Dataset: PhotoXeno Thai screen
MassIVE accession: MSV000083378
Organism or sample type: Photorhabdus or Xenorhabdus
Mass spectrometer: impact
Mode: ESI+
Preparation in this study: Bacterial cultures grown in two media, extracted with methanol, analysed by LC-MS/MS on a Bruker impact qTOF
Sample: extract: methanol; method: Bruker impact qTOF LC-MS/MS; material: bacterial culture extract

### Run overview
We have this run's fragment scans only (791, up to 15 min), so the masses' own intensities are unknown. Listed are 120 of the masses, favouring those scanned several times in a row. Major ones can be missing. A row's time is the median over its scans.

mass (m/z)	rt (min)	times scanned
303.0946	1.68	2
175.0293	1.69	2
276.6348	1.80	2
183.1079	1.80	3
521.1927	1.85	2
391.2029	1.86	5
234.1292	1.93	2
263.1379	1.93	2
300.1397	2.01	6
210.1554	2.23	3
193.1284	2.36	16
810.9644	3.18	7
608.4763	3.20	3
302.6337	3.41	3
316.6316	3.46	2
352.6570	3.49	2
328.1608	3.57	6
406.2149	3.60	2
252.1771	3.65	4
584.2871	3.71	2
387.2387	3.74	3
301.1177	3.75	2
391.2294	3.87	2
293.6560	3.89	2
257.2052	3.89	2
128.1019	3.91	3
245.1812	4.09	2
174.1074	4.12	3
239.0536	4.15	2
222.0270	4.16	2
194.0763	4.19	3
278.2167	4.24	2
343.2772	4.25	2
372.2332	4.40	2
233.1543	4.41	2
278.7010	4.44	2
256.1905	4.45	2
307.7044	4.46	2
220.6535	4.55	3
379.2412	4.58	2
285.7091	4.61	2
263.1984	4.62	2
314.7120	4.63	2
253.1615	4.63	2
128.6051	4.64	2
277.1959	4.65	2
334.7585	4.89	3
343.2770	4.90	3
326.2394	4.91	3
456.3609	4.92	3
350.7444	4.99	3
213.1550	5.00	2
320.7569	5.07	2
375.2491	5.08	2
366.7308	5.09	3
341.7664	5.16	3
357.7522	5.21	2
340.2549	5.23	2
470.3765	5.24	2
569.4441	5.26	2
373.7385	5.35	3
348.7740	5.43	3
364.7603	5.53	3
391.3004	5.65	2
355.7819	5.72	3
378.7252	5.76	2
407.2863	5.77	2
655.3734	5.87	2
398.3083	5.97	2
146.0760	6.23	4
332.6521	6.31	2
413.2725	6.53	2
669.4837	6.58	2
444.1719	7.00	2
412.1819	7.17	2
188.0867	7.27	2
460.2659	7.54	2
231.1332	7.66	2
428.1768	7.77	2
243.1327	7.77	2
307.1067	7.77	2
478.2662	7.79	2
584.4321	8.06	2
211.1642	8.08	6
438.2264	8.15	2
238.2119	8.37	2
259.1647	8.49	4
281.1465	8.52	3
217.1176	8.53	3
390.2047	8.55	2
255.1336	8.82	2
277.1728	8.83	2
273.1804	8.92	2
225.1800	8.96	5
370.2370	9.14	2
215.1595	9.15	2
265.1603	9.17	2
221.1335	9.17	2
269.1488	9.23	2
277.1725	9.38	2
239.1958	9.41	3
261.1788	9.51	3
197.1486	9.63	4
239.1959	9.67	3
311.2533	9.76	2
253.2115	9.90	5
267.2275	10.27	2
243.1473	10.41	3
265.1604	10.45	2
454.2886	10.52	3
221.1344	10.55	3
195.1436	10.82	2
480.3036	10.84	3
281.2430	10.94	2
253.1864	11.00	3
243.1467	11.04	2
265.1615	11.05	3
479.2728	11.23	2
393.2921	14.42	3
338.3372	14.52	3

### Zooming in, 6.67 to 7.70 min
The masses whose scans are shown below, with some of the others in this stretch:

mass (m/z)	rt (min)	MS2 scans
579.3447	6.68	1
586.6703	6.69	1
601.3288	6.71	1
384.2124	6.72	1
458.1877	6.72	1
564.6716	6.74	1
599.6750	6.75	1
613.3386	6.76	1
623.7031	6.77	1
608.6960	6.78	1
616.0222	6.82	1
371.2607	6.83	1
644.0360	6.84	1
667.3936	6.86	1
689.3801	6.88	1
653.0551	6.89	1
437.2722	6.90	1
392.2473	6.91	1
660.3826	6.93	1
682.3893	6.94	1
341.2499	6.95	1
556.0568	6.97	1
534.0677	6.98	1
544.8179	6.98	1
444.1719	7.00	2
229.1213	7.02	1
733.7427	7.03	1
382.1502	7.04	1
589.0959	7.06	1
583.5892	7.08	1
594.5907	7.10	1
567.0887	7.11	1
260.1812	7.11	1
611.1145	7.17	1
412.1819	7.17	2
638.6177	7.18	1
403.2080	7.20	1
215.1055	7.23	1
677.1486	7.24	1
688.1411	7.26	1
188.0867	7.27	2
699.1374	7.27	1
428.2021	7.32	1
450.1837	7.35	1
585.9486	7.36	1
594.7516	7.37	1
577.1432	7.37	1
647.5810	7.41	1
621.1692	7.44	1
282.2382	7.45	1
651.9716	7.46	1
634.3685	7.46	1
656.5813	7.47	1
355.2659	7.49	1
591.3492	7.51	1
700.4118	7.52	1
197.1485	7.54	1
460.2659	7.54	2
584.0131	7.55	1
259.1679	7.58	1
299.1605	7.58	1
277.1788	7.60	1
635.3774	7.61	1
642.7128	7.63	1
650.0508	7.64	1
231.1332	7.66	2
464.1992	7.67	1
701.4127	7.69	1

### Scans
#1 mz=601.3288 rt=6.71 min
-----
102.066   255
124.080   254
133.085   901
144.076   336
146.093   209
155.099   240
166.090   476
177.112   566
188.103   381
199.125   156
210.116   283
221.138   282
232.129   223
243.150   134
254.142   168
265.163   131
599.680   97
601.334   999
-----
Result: Tentative formulas, best first: C27H54O12P+, score 0.25. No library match.

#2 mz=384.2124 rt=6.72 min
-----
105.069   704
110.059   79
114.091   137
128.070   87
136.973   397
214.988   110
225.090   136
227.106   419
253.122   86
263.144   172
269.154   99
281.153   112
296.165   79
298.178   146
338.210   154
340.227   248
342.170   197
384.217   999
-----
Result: Reads as metal adduct ion. (p = 0.61)

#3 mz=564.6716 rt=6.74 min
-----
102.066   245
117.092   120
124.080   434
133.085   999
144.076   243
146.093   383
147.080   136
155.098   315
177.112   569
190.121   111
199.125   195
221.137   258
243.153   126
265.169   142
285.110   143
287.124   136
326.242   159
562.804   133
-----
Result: Low-mass fragments fit 117.092 C6H13O2+. Formula: undetermined. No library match.

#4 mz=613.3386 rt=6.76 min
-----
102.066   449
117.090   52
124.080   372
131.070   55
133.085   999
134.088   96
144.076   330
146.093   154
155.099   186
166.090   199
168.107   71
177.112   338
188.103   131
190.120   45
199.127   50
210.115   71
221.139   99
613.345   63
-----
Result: Fragments: 221.139 C10H21O5+, 199.127 C9H20NaO3+, 177.112 C8H17O4+, 133.085 C6H13O3+, 131.070 C6H11O3+, 117.090 C6H13O2+. Tentatively HO-PEG13-OH, OCCOCCOCCOCCOCCOCCOCCOCCOCCOCCOCCOCCOCCO (C26H54O14, [M+Na]+). (p = 0.61). Likely class: Organooxygen compounds.
Possible structures for C26H54O14 [M+Na]+ (probability):
- HO-PEG13-OH, OCCOCCOCCOCCOCCOCCOCCOCCOCCOCCOCCOCCOCCO: 61%
- not listed: 39%

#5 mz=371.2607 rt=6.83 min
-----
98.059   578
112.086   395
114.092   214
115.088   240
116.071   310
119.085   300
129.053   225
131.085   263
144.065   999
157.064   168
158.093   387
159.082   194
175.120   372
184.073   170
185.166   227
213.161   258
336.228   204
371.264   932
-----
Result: Likely formula C18H34N4O4 ([M+H]+, ion C18H35N4O4+). (p = 0.85) Likely class: Carboxylic acids and derivatives. This scan alone may not settle the call.

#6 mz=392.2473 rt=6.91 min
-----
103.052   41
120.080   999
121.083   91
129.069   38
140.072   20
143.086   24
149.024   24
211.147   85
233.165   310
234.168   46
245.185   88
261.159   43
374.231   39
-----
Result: Fragment formulas: 233.165 C14H21N2O+, 120.080 C8H10N+. Tentatively Phe-Leu-Leu, CC(C)CC(NC(=O)C(CC(C)C)NC(=O)C(N)Cc1ccccc1)C(=O)O or a related isomer (C21H33N3O4, [M+H]+). (p = 0.52). Likely class: Polypeptides.
Possible structures for C21H33N3O4 [M+H]+ (probability):
- Phe-Leu-Leu, CC(C)CC(NC(=O)C(CC(C)C)NC(=O)C(N)Cc1ccccc1)C(=O)O: 34%
- Phe-Leu-Ile, CCC(C)C(NC(=O)C(CC(C)C)NC(=O)C(N)Cc1ccccc1)C(=O)O: 14%
- Phe-Ile-Leu, CCC(C)C(NC(=O)C(N)Cc1ccccc1)C(=O)NC(CC(C)C)C(=O)O: 8%
- Phe-Ile-Ile, CCC(C)C(NC(=O)C(NC(=O)C(N)Cc1ccccc1)C(C)CC)C(=O)O: 5%
- not listed: 39%

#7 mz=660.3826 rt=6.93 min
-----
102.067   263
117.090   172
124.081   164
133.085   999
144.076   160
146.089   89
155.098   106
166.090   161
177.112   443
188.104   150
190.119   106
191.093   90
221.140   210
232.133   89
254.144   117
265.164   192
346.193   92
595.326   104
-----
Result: Peaks explained: 265.164 C12H25O6+, 188.104 C12H14NO+, 177.112 C8H17O4+, 144.076 C5H10N3O2+, 133.085 C6H13O3+, 117.090 C6H13O2+. Best ion formula, uncertain: C28H58N3O14+. (p = 0.54).
Possible structures for C28H57N3O14 [M+H]+ (probability):
- [N-]=[N+]=NCCOCCOCCOCCOCCOCCOCCOCCOCCOCCOCCOCCOCCOCCO: 21%
- not listed: 79%

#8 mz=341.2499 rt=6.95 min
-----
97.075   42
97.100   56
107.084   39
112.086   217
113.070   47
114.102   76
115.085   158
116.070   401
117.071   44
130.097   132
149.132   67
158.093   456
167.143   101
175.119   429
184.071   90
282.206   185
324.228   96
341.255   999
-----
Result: Assigned ions: 175.119 C6H15N4O2+, 158.093 C6H12N3O2+, 116.070 C5H10NO2+. Probably FA 11:1 amide of arginine, C17H32N4O3, as [M+H]+. (p = 0.70)

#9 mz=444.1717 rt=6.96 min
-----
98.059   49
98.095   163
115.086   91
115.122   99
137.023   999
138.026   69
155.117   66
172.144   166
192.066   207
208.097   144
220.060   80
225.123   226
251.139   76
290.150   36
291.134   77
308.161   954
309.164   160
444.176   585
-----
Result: Assigned product ions: 225.123 C11H17N2O3+, 208.097 C11H14NO3+, 192.066 C10H10NO3+, 172.144 C8H18N3O+, 137.023 C7H5O3+, 98.095 C6H12N+. [M+H]+ of C22H25N3O7, probably Photobactin, CC1OC(c2cccc(O)c2O)=NC1C(=O)NCCCCNC(=O)c1cccc(O)c1O. (p = 0.76). Likely class: Benzene and substituted derivatives.
Possible structures for C22H25N3O7 [M+H]+ (probability):
- Photobactin, CC1OC(c2cccc(O)c2O)=NC1C(=O)NCCCCNC(=O)c1cccc(O)c1O: 76%
- not listed: 24%

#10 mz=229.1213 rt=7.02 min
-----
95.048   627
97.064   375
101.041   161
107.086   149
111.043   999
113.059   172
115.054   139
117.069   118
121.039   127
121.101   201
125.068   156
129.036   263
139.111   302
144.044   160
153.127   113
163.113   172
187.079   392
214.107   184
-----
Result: Best ion formula, uncertain: C15H17O2+. (p = 0.55)

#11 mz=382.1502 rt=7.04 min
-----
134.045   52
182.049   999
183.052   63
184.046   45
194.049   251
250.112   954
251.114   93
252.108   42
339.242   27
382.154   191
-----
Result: Neutral losses: C5H8O4 to 250.112. Fragments: 194.049 C7H8N5S+, 184.046 C5H6N5O3+, 182.049 C6H8N5S+. Likely formula C16H23N5O4S ([M+H]+, ion C16H24N5O4S+). (p = 0.72).
Possible structures for C16H23N5O4S [M+H]+ (probability):
- CSc1nc(NCC=C(C)C)c2ncn(C3OC(CO)C(O)C3O)c2n1: 24%
- C=C(C)CCNc1nc(SC)nc2c1ncn2C1OC(CO)C(O)C1O: 14%
- CSc1nc(NC=CC(C)C)c2ncn(C3OC(CO)C(O)C3O)c2n1: 3%
- not listed: 59%

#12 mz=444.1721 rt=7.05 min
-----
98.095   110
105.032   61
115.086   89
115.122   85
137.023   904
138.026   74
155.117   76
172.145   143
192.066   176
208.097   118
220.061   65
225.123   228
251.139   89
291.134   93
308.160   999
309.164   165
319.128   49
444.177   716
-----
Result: Fragments: 225.123 C11H17N2O3+, 192.066 C10H10NO3+, 137.023 C7H5O3+. [M+H]+ of C22H25N3O7, probably Photobactin, CC1OC(c2cccc(O)c2O)=NC1C(=O)NCCCCNC(=O)c1cccc(O)c1O. (p = 0.75). Likely class: Benzene and substituted derivatives.
Possible structures for C22H25N3O7 [M+H]+ (probability):
- Photobactin, CC1OC(c2cccc(O)c2O)=NC1C(=O)NCCCCNC(=O)c1cccc(O)c1O: 75%
- not listed: 25%

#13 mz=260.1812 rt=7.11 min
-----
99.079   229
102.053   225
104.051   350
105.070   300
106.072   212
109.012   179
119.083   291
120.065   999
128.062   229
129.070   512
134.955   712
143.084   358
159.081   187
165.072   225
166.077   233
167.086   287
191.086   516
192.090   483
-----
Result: Best ion formula, uncertain: C13H26NO4+. This scan alone may not settle the call. Much of the strong signal is not assigned to this ion.

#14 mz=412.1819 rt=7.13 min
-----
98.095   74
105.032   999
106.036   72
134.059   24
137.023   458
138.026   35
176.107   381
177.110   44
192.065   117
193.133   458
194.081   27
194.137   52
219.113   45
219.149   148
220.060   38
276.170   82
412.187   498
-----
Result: Fragments: 219.149 C13H19N2O+, 193.133 C11H17N2O+, 192.065 C10H10NO3+, 176.107 C11H14NO+, 137.023 C7H5O3+, 105.032 C7H5O+. Likely formula C22H25N3O5 ([M+H]+, ion C22H26N3O5+). (p = 0.83).
Possible structures for C22H25N3O5 [M+H]+ (probability):
- CC1OC(c2cccc(O)c2O)=NC1C(=O)NCCCCNC(=O)c1ccccc1 (in silico): 22%
- not listed: 78%

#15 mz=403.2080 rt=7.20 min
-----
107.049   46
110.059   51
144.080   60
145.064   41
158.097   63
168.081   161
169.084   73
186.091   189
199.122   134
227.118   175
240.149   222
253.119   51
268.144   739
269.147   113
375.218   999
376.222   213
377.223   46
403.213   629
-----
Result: Fragments: 375.218 C23H27N4O+, 268.144 C16H18N3O+, 240.149 C15H18N3+, 227.118 C14H15N2O+, 186.091 C12H12NO+, 168.081 C12H10N+. Likely formula C24H26N4O2 ([M+H]+, ion C24H27N4O2+). (p = 0.71).
Possible structures for C24H26N4O2 [M+H]+ (probability):
- Griseusrazin A, Cc1nc(Cc2ccc(N(C)C=O)cc2)c(C)nc1Cc1ccc(N(C)C=O)cc1: 44%
- not listed: 56%

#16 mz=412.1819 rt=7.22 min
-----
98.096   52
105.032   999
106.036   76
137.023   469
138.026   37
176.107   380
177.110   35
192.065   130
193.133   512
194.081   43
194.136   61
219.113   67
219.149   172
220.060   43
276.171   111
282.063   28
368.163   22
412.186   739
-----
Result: Fragment formulas: 193.133 C11H17N2O+, 105.032 C7H5O+. Likely formula C22H25N3O5 ([M+H]+, ion C22H26N3O5+). (p = 0.83).
Possible structures for C22H25N3O5 [M+H]+ (probability):
- CC1OC(c2cccc(O)c2O)=NC1C(=O)NCCCCNC(=O)c1ccccc1 (in silico): 22%
- not listed: 78%

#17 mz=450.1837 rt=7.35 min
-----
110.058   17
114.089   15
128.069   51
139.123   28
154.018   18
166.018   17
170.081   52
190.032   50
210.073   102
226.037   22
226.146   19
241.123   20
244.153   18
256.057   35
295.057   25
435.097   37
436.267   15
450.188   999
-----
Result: Low-mass fragments fit 139.123 C8H15N2+. Formula: undetermined. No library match.

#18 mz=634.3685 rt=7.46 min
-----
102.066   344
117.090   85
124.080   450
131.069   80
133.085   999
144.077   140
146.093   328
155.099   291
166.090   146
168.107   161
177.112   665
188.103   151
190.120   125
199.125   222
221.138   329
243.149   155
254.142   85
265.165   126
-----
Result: Best ion formula, uncertain: C34H53KN5O4+. Another ion of the same compound would help confirm this. (p = 0.67)

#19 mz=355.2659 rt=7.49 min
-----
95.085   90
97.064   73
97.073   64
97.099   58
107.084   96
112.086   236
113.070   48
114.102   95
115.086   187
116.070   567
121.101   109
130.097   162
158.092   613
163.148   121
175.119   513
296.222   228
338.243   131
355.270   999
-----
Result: Fragments: 158.092 C6H12N3O2+, 116.070 C5H10NO2+. Likely formula C18H34N4O3 ([M+H]+, ion C18H35N4O3+). (p = 0.98) Likely class: Carboxylic acids and derivatives.

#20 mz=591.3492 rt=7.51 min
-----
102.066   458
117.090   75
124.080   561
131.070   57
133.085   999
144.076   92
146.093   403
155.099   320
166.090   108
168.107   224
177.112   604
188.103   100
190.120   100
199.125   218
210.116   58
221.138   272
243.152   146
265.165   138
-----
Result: Fragment formulas: 221.138 C10H21O5+, 177.112 C8H17O4+, 133.085 C6H13O3+. Tentatively HO-PEG13-OH, OCCOCCOCCOCCOCCOCCOCCOCCOCCOCCOCCOCCOCCO (C26H54O14, [M+H]+). (p = 0.59). Likely class: Organooxygen compounds.
Possible structures for C26H54O14 [M+H]+ (probability):
- HO-PEG13-OH, OCCOCCOCCOCCOCCOCCOCCOCCOCCOCCOCCOCCOCCO: 59%
- not listed: 41%

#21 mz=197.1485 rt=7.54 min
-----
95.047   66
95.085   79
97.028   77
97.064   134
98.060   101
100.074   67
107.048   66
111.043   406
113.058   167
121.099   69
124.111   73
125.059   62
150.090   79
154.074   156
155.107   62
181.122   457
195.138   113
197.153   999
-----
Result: Formula: undetermined. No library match.

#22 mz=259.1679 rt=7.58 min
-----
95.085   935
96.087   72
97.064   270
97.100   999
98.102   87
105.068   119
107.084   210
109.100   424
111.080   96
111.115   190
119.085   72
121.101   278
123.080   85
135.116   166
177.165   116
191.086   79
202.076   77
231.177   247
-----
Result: Best ion formula, uncertain: C17H23O2+. This scan alone may not settle the call. (p = 0.68).
Possible structures for C17H22O2 [M+H]+ (probability):
- 3,7-dimethylocta-1,6-dien-3-yl benzoate, C=CC(C)(CCC=C(C)C)OC(=O)c1ccccc1: 21%
- not listed: 79%

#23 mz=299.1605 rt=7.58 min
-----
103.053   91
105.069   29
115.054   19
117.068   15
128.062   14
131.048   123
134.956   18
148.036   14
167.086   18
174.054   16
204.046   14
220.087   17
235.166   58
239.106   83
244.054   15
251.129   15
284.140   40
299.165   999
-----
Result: Fragments: 239.106 C16H15O2+, 131.048 C9H7O+, 105.069 C8H9+, 103.053 C8H7+. Best ion formula, uncertain: C19H23O3+. (p = 0.55)

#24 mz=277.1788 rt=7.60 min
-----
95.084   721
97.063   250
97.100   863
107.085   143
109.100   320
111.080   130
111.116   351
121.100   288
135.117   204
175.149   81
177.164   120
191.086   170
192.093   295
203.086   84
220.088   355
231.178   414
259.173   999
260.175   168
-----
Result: Likely formula C14H28O3S ([M+H]+, ion C14H29O3S+). This scan alone may not settle the call. (p = 0.73)

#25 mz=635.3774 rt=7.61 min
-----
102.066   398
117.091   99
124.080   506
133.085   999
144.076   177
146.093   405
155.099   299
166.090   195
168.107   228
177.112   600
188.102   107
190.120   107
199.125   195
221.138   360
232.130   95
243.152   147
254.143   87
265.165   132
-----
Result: Fragment formulas: 221.138 C10H21O5+, 177.112 C8H17O4+, 133.085 C6H13O3+. [M+H]+ of C28H58O15; probably HO-PEG14-OH, OCCOCCOCCOCCOCCOCCOCCOCCOCCOCCOCCOCCOCCOCCO or a near isomer. (p = 0.88). Likely class: Organooxygen compounds.
Possible structures for C28H58O15 [M+H]+ (probability):
- HO-PEG14-OH, OCCOCCOCCOCCOCCOCCOCCOCCOCCOCCOCCOCCOCCOCCO: 43%
- not listed: 57%

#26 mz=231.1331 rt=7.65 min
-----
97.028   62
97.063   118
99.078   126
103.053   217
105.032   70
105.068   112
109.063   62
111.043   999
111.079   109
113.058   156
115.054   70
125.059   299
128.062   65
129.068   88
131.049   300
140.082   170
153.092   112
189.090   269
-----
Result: Assigned ions: 131.049 C9H7O+, 125.059 C7H9O2+, 111.043 C6H7O2+. Likely formula C15H18O2 ([M+H]+, ion C15H19O2+). (p = 0.72)

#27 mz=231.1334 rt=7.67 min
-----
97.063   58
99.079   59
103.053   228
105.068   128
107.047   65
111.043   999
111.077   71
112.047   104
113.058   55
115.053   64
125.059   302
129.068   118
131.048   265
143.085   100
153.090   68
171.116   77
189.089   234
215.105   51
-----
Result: Assigned ions: 125.059 C7H9O2+, 111.043 C6H7O2+. Likely formula C15H18O2 ([M+H]+, ion C15H19O2+). (p = 0.72)

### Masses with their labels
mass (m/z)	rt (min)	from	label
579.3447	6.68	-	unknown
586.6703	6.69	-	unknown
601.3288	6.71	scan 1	unknown
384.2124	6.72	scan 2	probably a metal adduct ion
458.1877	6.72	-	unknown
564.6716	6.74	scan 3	unknown
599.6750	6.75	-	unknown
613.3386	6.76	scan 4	tentatively HO-PEG13-OH, C26H54O14 [M+Na]+, usually a lab contaminant
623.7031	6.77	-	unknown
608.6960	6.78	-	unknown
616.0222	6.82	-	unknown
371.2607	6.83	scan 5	probably C18H34N4O4 [M+H]+
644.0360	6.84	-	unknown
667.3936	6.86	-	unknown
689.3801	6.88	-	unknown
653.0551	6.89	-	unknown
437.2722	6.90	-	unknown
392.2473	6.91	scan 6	tentatively Phe-Leu-Leu or an isomer, C21H33N3O4 [M+H]+
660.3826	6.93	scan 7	tentatively C28H58N3O14+
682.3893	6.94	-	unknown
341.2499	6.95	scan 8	likely FA 11:1 amide of arginine, C17H32N4O3 [M+H]+
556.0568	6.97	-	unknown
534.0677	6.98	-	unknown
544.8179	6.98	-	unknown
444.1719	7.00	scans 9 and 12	likely Photobactin, C22H25N3O7 [M+H]+
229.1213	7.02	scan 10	tentatively C15H17O2+
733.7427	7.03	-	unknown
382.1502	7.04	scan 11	probably C16H23N5O4S [M+H]+
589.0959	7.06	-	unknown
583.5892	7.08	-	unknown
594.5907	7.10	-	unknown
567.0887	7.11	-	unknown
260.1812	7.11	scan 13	tentatively C13H26NO4+ (the spectrum may be mixed)
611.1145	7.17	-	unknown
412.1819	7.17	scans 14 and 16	probably C22H25N3O5 [M+H]+
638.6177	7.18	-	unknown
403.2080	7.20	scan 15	probably C24H26N4O2 [M+H]+
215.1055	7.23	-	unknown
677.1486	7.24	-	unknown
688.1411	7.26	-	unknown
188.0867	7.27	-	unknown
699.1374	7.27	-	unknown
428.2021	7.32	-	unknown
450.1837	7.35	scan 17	unknown
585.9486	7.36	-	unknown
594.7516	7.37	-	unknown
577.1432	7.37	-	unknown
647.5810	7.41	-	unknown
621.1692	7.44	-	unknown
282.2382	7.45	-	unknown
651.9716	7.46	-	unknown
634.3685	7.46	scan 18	tentatively C34H53KN5O4+
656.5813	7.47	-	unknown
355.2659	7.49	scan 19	probably C18H34N4O3 [M+H]+
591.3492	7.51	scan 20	tentatively HO-PEG13-OH, C26H54O14 [M+H]+, usually a lab contaminant
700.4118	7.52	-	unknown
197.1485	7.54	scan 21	unknown
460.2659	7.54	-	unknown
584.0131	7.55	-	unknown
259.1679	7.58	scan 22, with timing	tentatively C17H23O2+, though it may just be [M+H-H2O]+ of the molecule that gives 277.1788 (C14H28O3S)
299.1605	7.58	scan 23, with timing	tentatively C19H23O3+, though it may just be [M+Na]+ of the molecule that gives 277.1788 (C14H28O3S)
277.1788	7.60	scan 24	probably C14H28O3S [M+H]+
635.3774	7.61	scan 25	likely HO-PEG14-OH or an isomer, C28H58O15 [M+H]+, usually a lab contaminant
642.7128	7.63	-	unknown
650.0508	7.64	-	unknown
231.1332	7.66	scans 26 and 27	probably C15H18O2 [M+H]+
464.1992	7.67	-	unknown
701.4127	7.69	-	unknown